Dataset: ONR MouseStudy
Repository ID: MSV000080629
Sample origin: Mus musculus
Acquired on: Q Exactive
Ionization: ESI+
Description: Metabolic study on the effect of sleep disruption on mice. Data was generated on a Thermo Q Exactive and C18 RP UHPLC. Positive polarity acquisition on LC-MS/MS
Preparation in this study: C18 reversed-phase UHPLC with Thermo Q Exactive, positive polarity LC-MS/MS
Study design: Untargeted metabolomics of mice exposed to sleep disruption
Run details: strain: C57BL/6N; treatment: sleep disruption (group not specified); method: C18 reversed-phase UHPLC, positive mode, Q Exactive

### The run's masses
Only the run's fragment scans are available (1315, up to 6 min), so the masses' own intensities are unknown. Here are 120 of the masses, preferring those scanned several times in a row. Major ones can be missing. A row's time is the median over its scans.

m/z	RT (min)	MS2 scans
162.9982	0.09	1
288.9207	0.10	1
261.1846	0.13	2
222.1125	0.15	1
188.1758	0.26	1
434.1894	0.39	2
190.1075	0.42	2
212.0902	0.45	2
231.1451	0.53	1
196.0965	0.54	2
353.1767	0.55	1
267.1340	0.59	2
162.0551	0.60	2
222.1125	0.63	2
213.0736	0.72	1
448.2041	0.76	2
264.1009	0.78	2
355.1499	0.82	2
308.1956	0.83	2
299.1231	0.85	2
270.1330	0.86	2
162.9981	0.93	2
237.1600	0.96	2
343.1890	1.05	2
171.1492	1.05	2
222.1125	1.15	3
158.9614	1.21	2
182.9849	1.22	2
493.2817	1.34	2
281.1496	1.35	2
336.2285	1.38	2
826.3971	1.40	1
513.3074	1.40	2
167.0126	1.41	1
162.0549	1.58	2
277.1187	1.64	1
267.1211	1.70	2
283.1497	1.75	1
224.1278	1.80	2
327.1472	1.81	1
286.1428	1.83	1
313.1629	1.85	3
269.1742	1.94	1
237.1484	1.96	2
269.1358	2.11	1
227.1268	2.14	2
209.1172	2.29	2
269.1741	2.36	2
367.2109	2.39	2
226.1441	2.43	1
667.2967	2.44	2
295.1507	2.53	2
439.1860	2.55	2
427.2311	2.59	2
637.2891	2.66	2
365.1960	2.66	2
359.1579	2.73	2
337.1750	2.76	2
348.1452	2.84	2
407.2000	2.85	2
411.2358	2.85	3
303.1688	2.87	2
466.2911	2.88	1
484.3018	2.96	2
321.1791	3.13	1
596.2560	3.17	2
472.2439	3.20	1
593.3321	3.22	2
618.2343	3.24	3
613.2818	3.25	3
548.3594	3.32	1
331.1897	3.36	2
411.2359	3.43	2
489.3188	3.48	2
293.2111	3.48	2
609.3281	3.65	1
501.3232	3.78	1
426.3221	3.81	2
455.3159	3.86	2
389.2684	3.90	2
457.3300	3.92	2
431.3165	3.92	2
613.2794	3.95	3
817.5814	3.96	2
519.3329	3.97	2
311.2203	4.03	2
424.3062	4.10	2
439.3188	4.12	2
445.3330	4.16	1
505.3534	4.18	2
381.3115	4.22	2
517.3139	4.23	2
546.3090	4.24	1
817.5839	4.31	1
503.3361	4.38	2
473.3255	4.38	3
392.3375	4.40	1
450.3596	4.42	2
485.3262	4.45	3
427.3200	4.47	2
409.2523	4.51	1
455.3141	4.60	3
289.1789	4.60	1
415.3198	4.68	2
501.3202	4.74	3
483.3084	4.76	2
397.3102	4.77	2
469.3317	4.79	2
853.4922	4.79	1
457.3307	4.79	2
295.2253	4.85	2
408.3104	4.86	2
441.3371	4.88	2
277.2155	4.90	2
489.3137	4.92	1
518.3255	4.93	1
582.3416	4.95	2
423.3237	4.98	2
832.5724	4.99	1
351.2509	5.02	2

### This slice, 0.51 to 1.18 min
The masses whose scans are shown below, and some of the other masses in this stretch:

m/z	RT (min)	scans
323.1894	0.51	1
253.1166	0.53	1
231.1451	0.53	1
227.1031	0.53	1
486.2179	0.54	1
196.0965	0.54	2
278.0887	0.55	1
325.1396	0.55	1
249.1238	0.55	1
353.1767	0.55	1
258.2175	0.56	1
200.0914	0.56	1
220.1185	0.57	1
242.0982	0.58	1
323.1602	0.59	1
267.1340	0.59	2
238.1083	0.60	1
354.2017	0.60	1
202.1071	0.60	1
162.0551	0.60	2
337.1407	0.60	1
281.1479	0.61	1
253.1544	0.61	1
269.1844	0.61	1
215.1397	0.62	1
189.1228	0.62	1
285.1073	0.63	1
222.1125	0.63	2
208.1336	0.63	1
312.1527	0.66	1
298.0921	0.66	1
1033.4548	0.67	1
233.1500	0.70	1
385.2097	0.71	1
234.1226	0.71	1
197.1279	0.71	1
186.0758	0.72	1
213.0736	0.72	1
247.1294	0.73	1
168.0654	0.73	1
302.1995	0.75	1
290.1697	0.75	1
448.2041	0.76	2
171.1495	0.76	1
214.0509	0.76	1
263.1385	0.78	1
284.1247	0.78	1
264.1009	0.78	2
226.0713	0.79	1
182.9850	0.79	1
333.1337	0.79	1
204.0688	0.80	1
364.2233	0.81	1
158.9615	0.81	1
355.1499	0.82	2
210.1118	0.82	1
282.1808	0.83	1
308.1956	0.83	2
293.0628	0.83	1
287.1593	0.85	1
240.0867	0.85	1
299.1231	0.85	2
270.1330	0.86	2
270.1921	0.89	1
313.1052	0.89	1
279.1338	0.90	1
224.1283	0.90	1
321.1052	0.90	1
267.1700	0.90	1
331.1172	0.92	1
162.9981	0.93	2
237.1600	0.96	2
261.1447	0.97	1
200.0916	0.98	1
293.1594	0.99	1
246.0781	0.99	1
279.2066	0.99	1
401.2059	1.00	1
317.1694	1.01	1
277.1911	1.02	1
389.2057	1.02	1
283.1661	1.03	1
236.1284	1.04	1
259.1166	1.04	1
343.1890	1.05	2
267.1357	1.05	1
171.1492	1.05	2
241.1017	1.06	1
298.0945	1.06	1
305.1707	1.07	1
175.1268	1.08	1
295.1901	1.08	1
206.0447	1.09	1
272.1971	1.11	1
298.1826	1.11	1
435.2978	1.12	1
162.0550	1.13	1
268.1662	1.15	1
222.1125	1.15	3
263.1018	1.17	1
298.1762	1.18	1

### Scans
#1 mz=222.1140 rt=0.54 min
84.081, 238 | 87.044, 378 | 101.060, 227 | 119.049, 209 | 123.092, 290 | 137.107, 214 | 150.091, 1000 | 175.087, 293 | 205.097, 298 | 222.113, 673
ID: Ion C12H16NO3+, likely [M+H]+ of C12H15NO3; structure open.
Assigned peaks: 222.113 = precursor | 150.091 = C9H12NO+ (loss of C3H4O2) | 119.049 = C8H7O+ | 101.060 = C5H9O2+ | 87.044 = C4H7O2+ | 84.081 = C5H10N+

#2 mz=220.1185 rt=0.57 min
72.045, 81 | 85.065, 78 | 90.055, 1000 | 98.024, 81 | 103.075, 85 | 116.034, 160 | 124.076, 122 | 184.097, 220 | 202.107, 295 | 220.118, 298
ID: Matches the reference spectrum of pantothenic acid. Formula C9H17NO5, ion [M+H]+, structure C(O)C(C)(C)C(O)C(=O)NCCC(=O)O. Isomers are not excluded.
Assigned peaks: 220.118 = precursor | 202.107 = C9H16NO4+ (loss of H2O) | 184.097 = C9H14NO3+ (loss of 2 H2O) | 124.076 = C7H10NO+ | 116.034 = C4H6NO3+ (piece *C(=O)NCCC(=O)O) | 103.075 = C5H11O2+ (piece *C(O)C(C)(C)CO) | 98.024 = C4H4NO2+ | 90.055 = C3H8NO2+ | 85.065 = C5H9O+ | 72.045 = C3H6NO+

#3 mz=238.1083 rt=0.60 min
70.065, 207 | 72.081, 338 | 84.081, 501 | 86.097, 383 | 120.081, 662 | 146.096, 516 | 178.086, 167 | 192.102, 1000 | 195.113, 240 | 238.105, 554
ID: Formula candidates: C12H16NO4+, score 0.82. If right, neutral C12H15NO4, [M+H]+. Under C12H16NO4+: assigned product ions: 192.102 C11H14NO2+, 178.086 C10H12NO2+, 146.096 C10H12N+, 120.081 C8H10N+, 86.097 C5H12N+, 84.081 C5H10N+, 72.081 C4H10N+, 70.065 C4H8N+.

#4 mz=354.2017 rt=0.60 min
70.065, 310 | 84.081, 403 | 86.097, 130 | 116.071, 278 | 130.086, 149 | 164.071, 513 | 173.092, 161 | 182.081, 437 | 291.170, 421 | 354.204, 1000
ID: Fragments with one fitting formula: 116.071 C5H10NO2+, 86.097 C5H12N+, 84.081 C5H10N+, 70.065 C4H8N+. Formula candidates: C17H28N3O5+, score 0.38.

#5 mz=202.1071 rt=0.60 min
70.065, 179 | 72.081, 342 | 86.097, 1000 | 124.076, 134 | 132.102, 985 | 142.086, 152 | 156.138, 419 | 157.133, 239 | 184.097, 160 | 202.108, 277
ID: Appears at about the same time as scan 2, and together they fit one molecule, C9H17NO5, as [M+H]+ there and [M+H-H2O]+ here. That would make the ion C9H16NO4+.
Assigned peaks: 202.108 = precursor | 184.097 = C9H14NO3+ (loss of H2O) | 142.086 = C7H12NO2+ (loss of C2H4O2) | 132.102 = C6H14NO2+ (loss of C3H2O2) | 124.076 = C7H10NO+ (loss of C2H6O3) | 86.097 = C5H12N+ | 72.081 = C4H10N+ | 70.065 = C4H8N+

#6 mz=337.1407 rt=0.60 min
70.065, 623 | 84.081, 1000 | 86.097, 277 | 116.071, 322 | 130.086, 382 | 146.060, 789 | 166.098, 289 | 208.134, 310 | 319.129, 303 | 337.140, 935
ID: Ion formula probably C16H21N2O6+. A better scan would help confirm this.
Assigned peaks: 337.140 = precursor | 319.129 = C16H19N2O5+ (loss of H2O) | 208.134 = C12H18NO2+ | 146.060 = C9H8NO+ | 130.086 = C6H12NO2+ | 116.071 = C5H10NO2+ | 86.097 = C5H12N+ | 84.081 = C5H10N+ | 70.065 = C4H8N+

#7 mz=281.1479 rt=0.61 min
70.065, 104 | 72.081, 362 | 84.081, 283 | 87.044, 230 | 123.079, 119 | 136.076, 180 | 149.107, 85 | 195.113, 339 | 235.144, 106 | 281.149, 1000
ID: Ion C14H21N2O4+, likely [M+H]+ of C14H20N2O4; structure open.
Assigned peaks: 281.149 = precursor | 235.144 = C13H19N2O2+ (loss of CH2O2) | 195.113 = C10H15N2O2+ (loss of C4H6O2) | 149.107 = C9H13N2+ | 136.076 = C8H10NO+ | 87.044 = C4H7O2+ | 84.081 = C5H10N+ | 72.081 = C4H10N+ | 70.065 = C4H8N+

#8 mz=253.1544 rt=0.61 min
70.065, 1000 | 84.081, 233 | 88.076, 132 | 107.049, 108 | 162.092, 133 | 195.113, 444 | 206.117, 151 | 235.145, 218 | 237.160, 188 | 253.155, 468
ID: Tentatively NCCCCNC(Cc1ccc(O)cc1)C(=O)O or a related isomer (C13H20N2O3, [M+H]+).
Chance of each structure for C13H20N2O3 [M+H]+: NCCCCNC(Cc1ccc(O)cc1)C(=O)O, p=46% | other, p=54%
Assigned peaks: 253.155 = precursor | 235.145 = C13H19N2O2+ (loss of H2O) | 206.117 = C12H16NO2+ (loss of CH5NO) | 195.113 = C10H15N2O2+ (loss of C3H6O) | 162.092 = C10H12NO+ (loss of C3H9NO2) | 107.049 = C7H7O+ | 88.076 = C4H10NO+ | 84.081 = C5H10N+ | 70.065 = C4H8N+

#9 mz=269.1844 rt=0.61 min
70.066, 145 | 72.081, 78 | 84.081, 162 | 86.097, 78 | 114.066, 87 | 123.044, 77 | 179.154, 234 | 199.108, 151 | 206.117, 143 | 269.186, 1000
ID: Fragments with one fitting formula: 86.097 C5H12N+, 84.081 C5H10N+, 72.081 C4H10N+, 70.066 C4H8N+.

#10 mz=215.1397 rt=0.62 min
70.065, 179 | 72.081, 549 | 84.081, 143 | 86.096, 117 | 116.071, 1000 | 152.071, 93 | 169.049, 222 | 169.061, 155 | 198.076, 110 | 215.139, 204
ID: Composition C10H19N2O3+; not identified further.
Assigned peaks: 215.139 = precursor | 152.071 = C8H10NO2+ | 116.071 = C5H10NO2+ (loss of C5H9NO) | 86.096 = C5H12N+ | 84.081 = C5H10N+ | 72.081 = C4H10N+ | 70.065 = C4H8N+

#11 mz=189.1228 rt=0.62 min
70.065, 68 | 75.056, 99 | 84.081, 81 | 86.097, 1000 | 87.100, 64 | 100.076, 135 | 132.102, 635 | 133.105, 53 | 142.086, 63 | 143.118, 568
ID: Ion C8H17N2O3+, likely [M+H]+ of C8H16N2O3; structure open.
Chance of each structure for C8H16N2O3 [M+H]+: Gly-Ile, CCC(C)C(NC(=O)CN)C(=O)O, p=15% | Gly-Leu, CC(C)CC(NC(=O)CN)C(=O)O, p=12% | other, p=73%
Assigned peaks: 143.118 = C7H15N2O+ (loss of CH2O2) | 142.086 = C7H12NO2+ (loss of CH5NO) | 132.102 = C6H14NO2+ (loss of C2H3NO) | 100.076 = C5H10NO+ (loss of C3H7NO2) | 86.097 = C5H12N+ | 84.081 = C5H10N+ | 75.056 = C2H7N2O+ | 70.065 = C4H8N+

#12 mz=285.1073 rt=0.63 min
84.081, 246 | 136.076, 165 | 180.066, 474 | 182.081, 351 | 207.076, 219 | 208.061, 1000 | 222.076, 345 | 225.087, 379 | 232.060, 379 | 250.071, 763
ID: Composition C12H17N2O6+; not identified further.
Assigned peaks: 250.071 = C12H12NO5+ (loss of H2O + NH3) | 232.060 = C12H10NO4+ (loss of 2 H2O + NH3) | 225.087 = C10H13N2O4+ (loss of C2H4O2) | 222.076 = C11H12NO4+ (loss of CH5NO2) | 208.061 = C10H10NO4+ (loss of C2H7NO2) | 207.076 = C10H11N2O3+ (loss of C2H6O3) | 182.081 = C9H12NO3+ | 180.066 = C9H10NO3+ | 136.076 = C8H10NO+ | 84.081 = C5H10N+

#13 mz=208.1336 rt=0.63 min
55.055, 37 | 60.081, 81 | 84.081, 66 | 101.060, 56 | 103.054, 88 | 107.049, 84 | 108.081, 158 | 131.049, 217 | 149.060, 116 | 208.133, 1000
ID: Composition C12H18NO2+; not identified further.
Assigned peaks: 208.133 = precursor | 149.060 = C9H9O2+ (loss of C3H9N) | 131.049 = C9H7O+ | 108.081 = C7H10N+ | 107.049 = C7H7O+ | 103.054 = C8H7+ | 101.060 = C5H9O2+ | 84.081 = C5H10N+ | 60.081 = C3H10N+ | 55.055 = C4H7+

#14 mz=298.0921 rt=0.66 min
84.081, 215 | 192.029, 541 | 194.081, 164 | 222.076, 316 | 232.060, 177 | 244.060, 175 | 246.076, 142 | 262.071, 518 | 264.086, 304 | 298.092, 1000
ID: Ion formula probably C13H16NO7+.
Assigned peaks: 298.092 = precursor | 262.071 = C13H12NO5+ (loss of 2 H2O) | 244.060 = C13H10NO4+ (loss of 3 H2O) | 232.060 = C12H10NO4+ | 222.076 = C11H12NO4+ (loss of C2H4O3) | 194.081 = C10H12NO3+ | 192.029 = C9H6NO4+ | 84.081 = C5H10N+

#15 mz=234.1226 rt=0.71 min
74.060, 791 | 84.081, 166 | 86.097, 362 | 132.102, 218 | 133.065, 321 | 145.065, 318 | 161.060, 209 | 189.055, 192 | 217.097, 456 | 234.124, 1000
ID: Composition C12H16N3O2+; not identified further.
Assigned peaks: 234.124 = precursor | 217.097 = C12H13N2O2+ (loss of NH3) | 161.060 = C10H9O2+ (loss of C2H7N3) | 145.065 = C10H9O+ (loss of C2H7N3O) | 133.065 = C9H9O+ | 86.097 = C5H12N+ | 84.081 = C5H10N+ | 74.060 = C3H8NO+

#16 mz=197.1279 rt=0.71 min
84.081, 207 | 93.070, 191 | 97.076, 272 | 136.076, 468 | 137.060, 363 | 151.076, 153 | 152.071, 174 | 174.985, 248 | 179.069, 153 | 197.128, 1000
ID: Composition C10H17N2O2+; not identified further.
Assigned peaks: 197.128 = precursor | 152.071 = C8H10NO2+ (loss of C2H7N) | 151.076 = C9H11O2+ (loss of CH6N2) | 137.060 = C8H9O2+ (loss of C2H8N2) | 136.076 = C8H10NO+ (loss of C2H7NO) | 97.076 = C5H9N2+ | 93.070 = C7H9+ | 84.081 = C5H10N+

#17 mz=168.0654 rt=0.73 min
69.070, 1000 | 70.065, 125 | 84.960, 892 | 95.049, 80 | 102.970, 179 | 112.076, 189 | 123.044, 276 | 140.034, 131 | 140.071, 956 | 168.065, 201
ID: Composition C8H10NO3+; not identified further.
Assigned peaks: 168.065 = precursor | 140.071 = C7H10NO2+ (loss of CO) | 140.034 = C6H6NO3+ (loss of C2H4) | 123.044 = C7H7O2+ (loss of CH3NO) | 112.076 = C6H10NO+ (loss of C2O2) | 95.049 = C6H7O+ (loss of C2H3NO2) | 70.065 = C4H8N+ (loss of C4H2O3) | 69.070 = C5H9+ (loss of C3HNO3)

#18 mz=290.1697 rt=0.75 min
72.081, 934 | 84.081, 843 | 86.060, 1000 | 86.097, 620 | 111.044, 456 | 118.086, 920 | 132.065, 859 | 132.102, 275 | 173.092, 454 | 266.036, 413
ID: Ion C12H24N3O5+, likely [M+H]+ of C12H23N3O5; structure open.
Assigned peaks: 173.092 = C7H13N2O3+ | 132.102 = C6H14NO2+ | 132.065 = C5H10NO3+ | 118.086 = C5H12NO2+ | 111.044 = C6H7O2+ | 86.097 = C5H12N+ | 86.060 = C4H8NO+ | 84.081 = C5H10N+ | 72.081 = C4H10N+

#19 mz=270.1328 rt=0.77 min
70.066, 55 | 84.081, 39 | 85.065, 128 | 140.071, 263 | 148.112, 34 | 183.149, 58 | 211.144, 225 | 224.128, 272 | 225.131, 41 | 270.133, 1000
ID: Composition C13H20NO5+; not identified further. This ion alone may not settle the call.
Assigned peaks: 270.133 = precursor | 224.128 = C12H18NO3+ (loss of CH2O2) | 148.112 = C10H14N+ | 140.071 = C7H10NO2+ | 85.065 = C5H9O+ | 84.081 = C5H10N+ | 70.066 = C4H8N+

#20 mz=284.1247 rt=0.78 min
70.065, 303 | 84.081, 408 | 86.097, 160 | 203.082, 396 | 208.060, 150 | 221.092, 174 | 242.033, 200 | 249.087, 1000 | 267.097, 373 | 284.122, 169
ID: Composition C12H18N3O5+; not identified further.
Assigned peaks: 284.122 = precursor | 267.097 = C12H15N2O5+ (loss of NH3) | 249.087 = C12H13N2O4+ (loss of H2O + NH3) | 221.092 = C11H13N2O3+ (loss of CH5NO2) | 208.060 = C10H10NO4+ (loss of C2H8N2O) | 203.082 = C11H11N2O2+ | 86.097 = C5H12N+ | 84.081 = C5H10N+ | 70.065 = C4H8N+

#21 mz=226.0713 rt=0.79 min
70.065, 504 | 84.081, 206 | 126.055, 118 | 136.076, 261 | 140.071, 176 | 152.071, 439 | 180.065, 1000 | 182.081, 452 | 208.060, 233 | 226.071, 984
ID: Ion C10H12NO5+, likely [M+H]+ of C10H11NO5; structure open.
Assigned peaks: 226.071 = precursor | 208.060 = C10H10NO4+ (loss of H2O) | 182.081 = C9H12NO3+ (loss of CO2) | 180.065 = C9H10NO3+ (loss of CH2O2) | 152.071 = C8H10NO2+ (loss of C2H2O3) | 140.071 = C7H10NO2+ (loss of C3H2O3) | 136.076 = C8H10NO+ (loss of C2H2O4) | 126.055 = C6H8NO2+ | 70.065 = C4H8N+

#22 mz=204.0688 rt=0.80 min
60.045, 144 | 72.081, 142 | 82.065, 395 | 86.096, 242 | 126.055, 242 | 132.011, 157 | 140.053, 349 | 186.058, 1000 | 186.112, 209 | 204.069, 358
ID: Composition C8H14NO3S+; not identified further. Class: Carboxylic acids and derivatives.
Assigned peaks: 204.069 = precursor | 186.058 = C8H12NO2S+ (loss of H2O) | 140.053 = C7H10NS+ (loss of CH2O2 + H2O) | 132.011 = C4H6NO2S+ (loss of C4H8O) | 126.055 = C6H8NO2+ (loss of C2H6OS) | 86.096 = C5H12N+ | 82.065 = C5H8N+ | 72.081 = C4H10N+ | 60.045 = C2H6NO+

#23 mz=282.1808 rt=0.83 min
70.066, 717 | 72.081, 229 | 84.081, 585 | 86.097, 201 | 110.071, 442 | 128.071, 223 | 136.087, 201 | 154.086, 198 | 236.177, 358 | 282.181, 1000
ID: Ion C14H24N3O3+, likely [M+H]+ of C14H23N3O3; structure open.
Chance of each structure for C14H23N3O3 [M+H]+: His-C8:0, CCCCCCCC(=O)NC(Cc1ncc[nH]1)C(=O)O, p=15% | 3-(1H-imidazol-5-yl)-2-(octanoylamino)propanoic acid, CCCCCCCC(=O)NC(Cc1cnc[nH]1)C(=O)O, p=5% | other, p=80%
Assigned peaks: 282.181 = precursor | 236.177 = C13H22N3O+ (loss of CH2O2) | 154.086 = C8H12NO2+ | 136.087 = C7H10N3+ | 128.071 = C6H10NO2+ | 110.071 = C5H8N3+ | 86.097 = C5H12N+ | 84.081 = C5H10N+ | 72.081 = C4H10N+ | 70.066 = C4H8N+

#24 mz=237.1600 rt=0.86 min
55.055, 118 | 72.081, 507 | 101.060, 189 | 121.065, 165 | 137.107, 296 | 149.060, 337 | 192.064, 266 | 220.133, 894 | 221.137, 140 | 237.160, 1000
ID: Ion C13H21N2O2+, likely [M+H]+ of C13H20N2O2; structure open.
Chance of each structure for C13H20N2O2 [M+H]+: N-(4-aminobutyl)-3-(4-hydroxyphenyl)propanimidic acid, NCCCCNC(=O)CCc1ccc(O)cc1, p=23% | N-(4-aminobutyl)-3-(2-hydroxyphenyl)propanamide, NCCCCNC(=O)CCc1ccccc1O, p=12% | other, p=65%
Assigned peaks: 237.160 = precursor | 220.133 = C13H18NO2+ (loss of NH3) | 149.060 = C9H9O2+ (loss of C4H12N2) | 137.107 = C8H13N2+ | 121.065 = C8H9O+ | 101.060 = C5H9O2+ | 72.081 = C4H10N+ | 55.055 = C4H7+

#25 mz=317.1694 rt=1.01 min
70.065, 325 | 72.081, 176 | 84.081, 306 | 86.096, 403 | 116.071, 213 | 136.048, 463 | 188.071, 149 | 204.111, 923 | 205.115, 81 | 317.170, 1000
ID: Ion formula probably C14H25N2O6+.
Assigned peaks: 317.170 = precursor | 188.071 = C11H10NO2+ | 116.071 = C5H10NO2+ | 86.096 = C5H12N+ | 84.081 = C5H10N+ | 72.081 = C4H10N+ | 70.065 = C4H8N+

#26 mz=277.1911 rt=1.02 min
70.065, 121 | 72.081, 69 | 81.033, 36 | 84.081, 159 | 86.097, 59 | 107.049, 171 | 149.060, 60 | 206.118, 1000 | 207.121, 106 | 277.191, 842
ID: Ion formula probably C16H25N2O2+.
Assigned peaks: 277.191 = precursor | 206.118 = C12H16NO2+ (loss of C4H9N) | 149.060 = C9H9O2+ | 107.049 = C7H7O+ | 86.097 = C5H12N+ | 84.081 = C5H10N+ | 72.081 = C4H10N+ | 70.065 = C4H8N+

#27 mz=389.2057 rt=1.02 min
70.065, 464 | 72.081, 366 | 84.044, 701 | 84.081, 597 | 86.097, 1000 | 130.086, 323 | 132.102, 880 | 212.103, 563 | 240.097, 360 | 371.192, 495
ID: Fragments with one fitting formula: 86.097 C5H12N+, 84.081 C5H10N+, 84.044 C4H6NO+, 72.081 C4H10N+, 70.065 C4H8N+.

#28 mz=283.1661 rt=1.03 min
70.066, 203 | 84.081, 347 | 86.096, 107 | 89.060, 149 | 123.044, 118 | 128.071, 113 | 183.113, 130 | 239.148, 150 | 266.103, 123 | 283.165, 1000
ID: Ion formula probably C14H23N2O4+. A better scan would help confirm this.
Assigned peaks: 283.165 = precursor | 183.113 = C9H15N2O2+ | 128.071 = C6H10NO2+ | 123.044 = C7H7O2+ | 86.096 = C5H12N+ | 84.081 = C5H10N+ | 70.066 = C4H8N+

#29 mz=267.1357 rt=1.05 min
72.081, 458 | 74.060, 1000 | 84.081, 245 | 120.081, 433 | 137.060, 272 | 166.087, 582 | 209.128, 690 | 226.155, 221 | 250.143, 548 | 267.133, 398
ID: [M+H]+ of C13H18N2O4; probably H-Thr-Phe-OH, CC(O)C(N)C(=O)NC(Cc1ccccc1)C(=O)O or a near isomer. Class: Carboxylic acids and derivatives.
Assigned peaks: 267.133 = precursor | 209.128 = C11H17N2O2+ (loss of C2H2O2) | 166.087 = C9H12NO2+ | 137.060 = C8H9O2+ | 120.081 = C8H10N+ | 84.081 = C5H10N+ | 74.060 = C3H8NO+ | 72.081 = C4H10N+

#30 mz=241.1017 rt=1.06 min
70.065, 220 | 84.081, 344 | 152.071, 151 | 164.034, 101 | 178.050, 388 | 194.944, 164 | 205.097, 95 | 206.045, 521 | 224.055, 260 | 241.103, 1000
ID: Fragments with one fitting formula: 84.081 C5H10N+, 70.065 C4H8N+.

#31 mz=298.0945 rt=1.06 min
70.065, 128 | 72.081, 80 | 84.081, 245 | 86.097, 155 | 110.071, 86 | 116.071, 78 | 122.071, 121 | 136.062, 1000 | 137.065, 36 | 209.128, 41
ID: Likely 5'-methylthioadenosine, CSCC1OC(n2cnc3c(N)ncnc32)C(O)C1O (C11H15N5O3S, [M+H]+).
Chance of each structure for C11H15N5O3S [M+H]+: 5'-methylthioadenosine, CSCC1OC(n2cnc3c(N)ncnc32)C(O)C1O, p=82% | other, p=18%
Assigned peaks: 136.062 = C5H6N5+ protonated adenine | 122.071 = C6H8N3+ | 116.071 = C5H10NO2+ | 110.071 = C5H8N3+ | 86.097 = C5H12N+ | 84.081 = C5H10N+ | 72.081 = C4H10N+ | 70.065 = C4H8N+

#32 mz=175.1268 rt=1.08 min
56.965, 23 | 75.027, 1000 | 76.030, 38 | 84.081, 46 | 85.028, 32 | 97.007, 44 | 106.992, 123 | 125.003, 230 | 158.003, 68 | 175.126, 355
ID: Ion C8H19N2S+, likely [M+H]+ of C8H18N2S; structure open.
Chance of each structure for C8H18N2S [M+H]+: N-(2-methylsulfanylethyl)piperidin-4-amine, CSCCNC1CCNCC1, p=39% | other, p=61%
Assigned peaks: 175.126 = precursor | 84.081 = C5H10N+ (loss of C3H9NS) | 75.027 = C3H7S+

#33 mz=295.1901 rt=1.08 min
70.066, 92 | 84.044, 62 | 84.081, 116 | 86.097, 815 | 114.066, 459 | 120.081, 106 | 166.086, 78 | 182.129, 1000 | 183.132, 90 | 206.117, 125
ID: Fragments with one fitting formula: 120.081 C8H10N+, 86.097 C5H12N+, 84.081 C5H10N+, 84.044 C4H6NO+, 70.066 C4H8N+.

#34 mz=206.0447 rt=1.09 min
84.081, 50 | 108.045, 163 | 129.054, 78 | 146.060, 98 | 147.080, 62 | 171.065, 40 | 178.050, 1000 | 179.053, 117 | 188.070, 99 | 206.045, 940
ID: Likely xanthurenic acid, O=C(O)c1cc(O)c2cccc(O)c2n1 (C10H7NO4, [M+H]+). Class: Quinolines and derivatives.
Chance of each structure for C10H7NO4 [M+H]+: xanthurenic acid, O=C(O)c1cc(O)c2cccc(O)c2n1, p=71% | other, p=29%
Assigned peaks: 206.045 = precursor | 178.050 = C9H8NO3+ (loss of CO) | 108.045 = C6H6NO+ (loss of C4H2O3)

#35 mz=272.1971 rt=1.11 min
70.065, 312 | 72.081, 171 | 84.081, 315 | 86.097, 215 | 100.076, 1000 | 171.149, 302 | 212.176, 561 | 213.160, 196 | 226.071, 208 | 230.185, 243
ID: Tentatively N-[4-[3-acetamidopropyl(acetyl)amino]butyl]acetamide, CC(=O)NCCCCN(CCCNC(C)=O)C(C)=O (C13H25N3O3, [M+H]+). Class: Carboxylic acids and derivatives.
Chance of each structure for C13H25N3O3 [M+H]+: N-[4-[3-acetamidopropyl(acetyl)amino]butyl]acetamide, CC(=O)NCCCCN(CCCNC(C)=O)C(C)=O, p=54% | other, p=46%
Assigned peaks: 230.185 = C11H24N3O2+ (loss of C2H2O) | 213.160 = C11H21N2O2+ (loss of C2H5NO) | 212.176 = C11H22N3O+ (loss of C2H4O2) | 171.149 = C9H19N2O+ | 100.076 = C5H10NO+ | 86.097 = C5H12N+ | 84.081 = C5H10N+ | 72.081 = C4H10N+ | 70.065 = C4H8N+

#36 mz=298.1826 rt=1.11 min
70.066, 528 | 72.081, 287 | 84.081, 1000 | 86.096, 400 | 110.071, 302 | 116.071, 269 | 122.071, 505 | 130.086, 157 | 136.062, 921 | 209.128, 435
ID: Fragments with one fitting formula: 116.071 C5H10NO2+, 86.096 C5H12N+, 84.081 C5H10N+, 72.081 C4H10N+, 70.066 C4H8N+.

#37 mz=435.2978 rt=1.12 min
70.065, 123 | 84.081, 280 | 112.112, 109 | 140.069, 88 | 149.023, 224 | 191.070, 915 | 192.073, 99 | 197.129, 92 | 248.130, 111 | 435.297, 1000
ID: Ion formula probably C23H39N4O4+. A better scan would help confirm this.
Assigned peaks: 435.297 = precursor | 248.130 = C14H18NO3+ | 197.129 = C10H17N2O2+ | 191.070 = C11H11O3+ | 149.023 = C8H5O3+ | 112.112 = C7H14N+ | 84.081 = C5H10N+ | 70.065 = C4H8N+

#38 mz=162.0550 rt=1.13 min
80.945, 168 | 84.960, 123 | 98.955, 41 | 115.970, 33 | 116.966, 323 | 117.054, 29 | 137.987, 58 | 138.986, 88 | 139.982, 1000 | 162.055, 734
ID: Reads as magnesium adduct ion (MgC3H12N3OS+).

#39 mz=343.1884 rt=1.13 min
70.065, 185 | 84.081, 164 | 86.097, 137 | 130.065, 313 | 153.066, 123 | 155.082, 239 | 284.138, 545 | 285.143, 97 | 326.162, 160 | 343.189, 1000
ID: Ion formula probably C17H23N6O2+.
Chance of each structure for C17H22N6O2 [M+H]+: NC(N)=NCCCC1NC(=O)C(Cc2c[nH]c3ccccc23)NC1=O, p=35% | other, p=65%
Assigned peaks: 343.189 = precursor | 326.162 = C17H20N5O2+ (loss of NH3) | 284.138 = C16H18N3O2+ (loss of CH5N3) | 155.082 = C7H11N2O2+ | 153.066 = C7H9N2O2+ | 130.065 = C9H8N+ | 86.097 = C5H12N+ | 84.081 = C5H10N+ | 70.065 = C4H8N+

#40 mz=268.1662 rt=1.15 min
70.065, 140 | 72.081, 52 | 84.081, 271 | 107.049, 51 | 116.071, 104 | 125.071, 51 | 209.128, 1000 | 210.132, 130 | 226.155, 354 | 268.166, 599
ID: Ion formula probably C13H22N3O3+.
Assigned peaks: 268.166 = precursor | 226.155 = C11H20N3O2+ (loss of C2H2O) | 209.128 = C11H17N2O2+ (loss of C2H5NO) | 125.071 = C6H9N2O+ | 116.071 = C5H10NO2+ | 107.049 = C7H7O+ | 84.081 = C5H10N+ | 72.081 = C4H10N+ | 70.065 = C4H8N+

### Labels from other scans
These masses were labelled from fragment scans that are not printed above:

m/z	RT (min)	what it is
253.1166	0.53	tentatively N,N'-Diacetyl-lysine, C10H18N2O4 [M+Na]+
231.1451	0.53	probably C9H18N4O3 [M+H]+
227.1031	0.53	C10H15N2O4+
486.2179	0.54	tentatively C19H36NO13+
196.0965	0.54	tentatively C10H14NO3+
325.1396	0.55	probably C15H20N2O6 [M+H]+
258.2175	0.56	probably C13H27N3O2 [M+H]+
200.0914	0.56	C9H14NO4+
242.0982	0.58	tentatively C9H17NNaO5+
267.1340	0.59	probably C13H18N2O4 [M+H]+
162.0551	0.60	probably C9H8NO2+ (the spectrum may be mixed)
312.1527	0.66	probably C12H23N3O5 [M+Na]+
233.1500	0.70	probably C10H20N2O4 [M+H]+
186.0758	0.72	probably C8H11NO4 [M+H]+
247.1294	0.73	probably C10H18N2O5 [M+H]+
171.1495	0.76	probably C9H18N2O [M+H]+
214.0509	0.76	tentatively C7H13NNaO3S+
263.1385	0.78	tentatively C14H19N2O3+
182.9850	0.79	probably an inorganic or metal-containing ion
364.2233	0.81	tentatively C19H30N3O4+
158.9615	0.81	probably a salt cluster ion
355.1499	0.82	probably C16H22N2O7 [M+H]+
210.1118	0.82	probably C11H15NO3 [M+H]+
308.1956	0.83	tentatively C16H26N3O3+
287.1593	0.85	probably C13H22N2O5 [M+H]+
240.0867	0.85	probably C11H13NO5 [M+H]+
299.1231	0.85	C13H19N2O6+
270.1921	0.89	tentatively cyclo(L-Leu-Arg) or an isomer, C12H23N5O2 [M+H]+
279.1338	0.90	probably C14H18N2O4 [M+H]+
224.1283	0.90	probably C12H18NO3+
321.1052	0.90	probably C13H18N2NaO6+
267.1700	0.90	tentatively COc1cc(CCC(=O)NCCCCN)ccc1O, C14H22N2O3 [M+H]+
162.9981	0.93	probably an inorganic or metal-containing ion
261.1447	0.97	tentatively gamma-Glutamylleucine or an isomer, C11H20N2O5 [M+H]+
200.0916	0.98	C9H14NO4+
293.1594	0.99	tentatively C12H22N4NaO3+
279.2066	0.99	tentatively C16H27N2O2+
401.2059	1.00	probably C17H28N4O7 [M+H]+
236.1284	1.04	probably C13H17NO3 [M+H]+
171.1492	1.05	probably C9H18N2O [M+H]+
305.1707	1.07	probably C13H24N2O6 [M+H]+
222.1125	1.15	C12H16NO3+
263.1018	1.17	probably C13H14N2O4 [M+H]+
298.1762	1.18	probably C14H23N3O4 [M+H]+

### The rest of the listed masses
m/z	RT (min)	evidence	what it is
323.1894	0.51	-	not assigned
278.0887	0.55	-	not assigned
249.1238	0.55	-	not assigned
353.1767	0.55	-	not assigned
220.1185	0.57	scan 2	putatively pantothenic acid, C9H17NO5 [M+H]+
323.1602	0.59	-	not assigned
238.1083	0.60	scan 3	not assigned
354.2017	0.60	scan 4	not assigned
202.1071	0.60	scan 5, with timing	probably [M+H-H2O]+ of the molecule that gives 220.1185 (putatively pantothenic acid)
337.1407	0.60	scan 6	tentatively C16H21N2O6+
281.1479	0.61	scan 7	probably C14H20N2O4 [M+H]+
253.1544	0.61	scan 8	tentatively NCCCCNC(Cc1ccc(O)cc1)C(=O)O or an isomer, C13H20N2O3 [M+H]+
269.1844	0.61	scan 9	not assigned
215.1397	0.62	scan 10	C10H19N2O3+
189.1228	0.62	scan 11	probably C8H16N2O3 [M+H]+
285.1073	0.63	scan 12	C12H17N2O6+
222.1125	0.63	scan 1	probably C12H15NO3 [M+H]+
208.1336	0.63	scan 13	C12H18NO2+
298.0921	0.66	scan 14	tentatively C13H16NO7+
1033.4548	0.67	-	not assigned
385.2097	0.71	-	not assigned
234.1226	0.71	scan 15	C12H16N3O2+
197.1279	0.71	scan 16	C10H17N2O2+
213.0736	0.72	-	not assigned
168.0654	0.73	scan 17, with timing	probably [M+H-H2O]+ of the molecule that gives 186.0758 (C8H11NO4)
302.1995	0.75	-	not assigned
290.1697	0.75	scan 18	probably C12H23N3O5 [M+H]+
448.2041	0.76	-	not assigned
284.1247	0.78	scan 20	C12H18N3O5+
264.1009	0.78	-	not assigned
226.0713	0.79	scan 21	probably C10H11NO5 [M+H]+
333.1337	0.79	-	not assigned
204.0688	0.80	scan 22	C8H14NO3S+
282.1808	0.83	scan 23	probably C14H23N3O3 [M+H]+
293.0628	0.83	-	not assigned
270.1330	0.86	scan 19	probably C13H20NO5+
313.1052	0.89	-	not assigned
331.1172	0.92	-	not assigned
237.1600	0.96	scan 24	probably C13H20N2O2 [M+H]+
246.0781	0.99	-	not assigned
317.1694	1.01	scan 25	tentatively C14H25N2O6+
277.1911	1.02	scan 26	tentatively C16H25N2O2+
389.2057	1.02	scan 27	not assigned
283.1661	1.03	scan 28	tentatively C14H23N2O4+
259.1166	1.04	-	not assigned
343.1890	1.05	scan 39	tentatively C17H23N6O2+
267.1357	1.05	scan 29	likely H-Thr-Phe-OH or an isomer, C13H18N2O4 [M+H]+
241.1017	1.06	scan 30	not assigned
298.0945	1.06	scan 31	likely 5'-methylthioadenosine, C11H15N5O3S [M+H]+
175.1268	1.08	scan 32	probably C8H18N2S [M+H]+
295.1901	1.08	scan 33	not assigned
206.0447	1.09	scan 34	likely xanthurenic acid, C10H7NO4 [M+H]+
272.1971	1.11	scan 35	tentatively N-[4-[3-acetamidopropyl(acetyl)amino]butyl]acetamide, C13H25N3O3 [M+H]+
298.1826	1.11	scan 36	not assigned
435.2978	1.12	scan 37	tentatively C23H39N4O4+
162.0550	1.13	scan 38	probably a magnesium adduct ion
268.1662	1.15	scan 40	tentatively C13H22N3O3+

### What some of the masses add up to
- At 0.57 min, 2 masses probably come from one molecule, putatively pantothenic acid (C9H17NO5): 220.1185 [M+H]+ and 202.1071 [M+H-H2O]+.
- At 0.72 min, 2 masses probably come from one molecule, C8H11NO4: 186.0758 [M+H]+ and 168.0654 [M+H-H2O]+.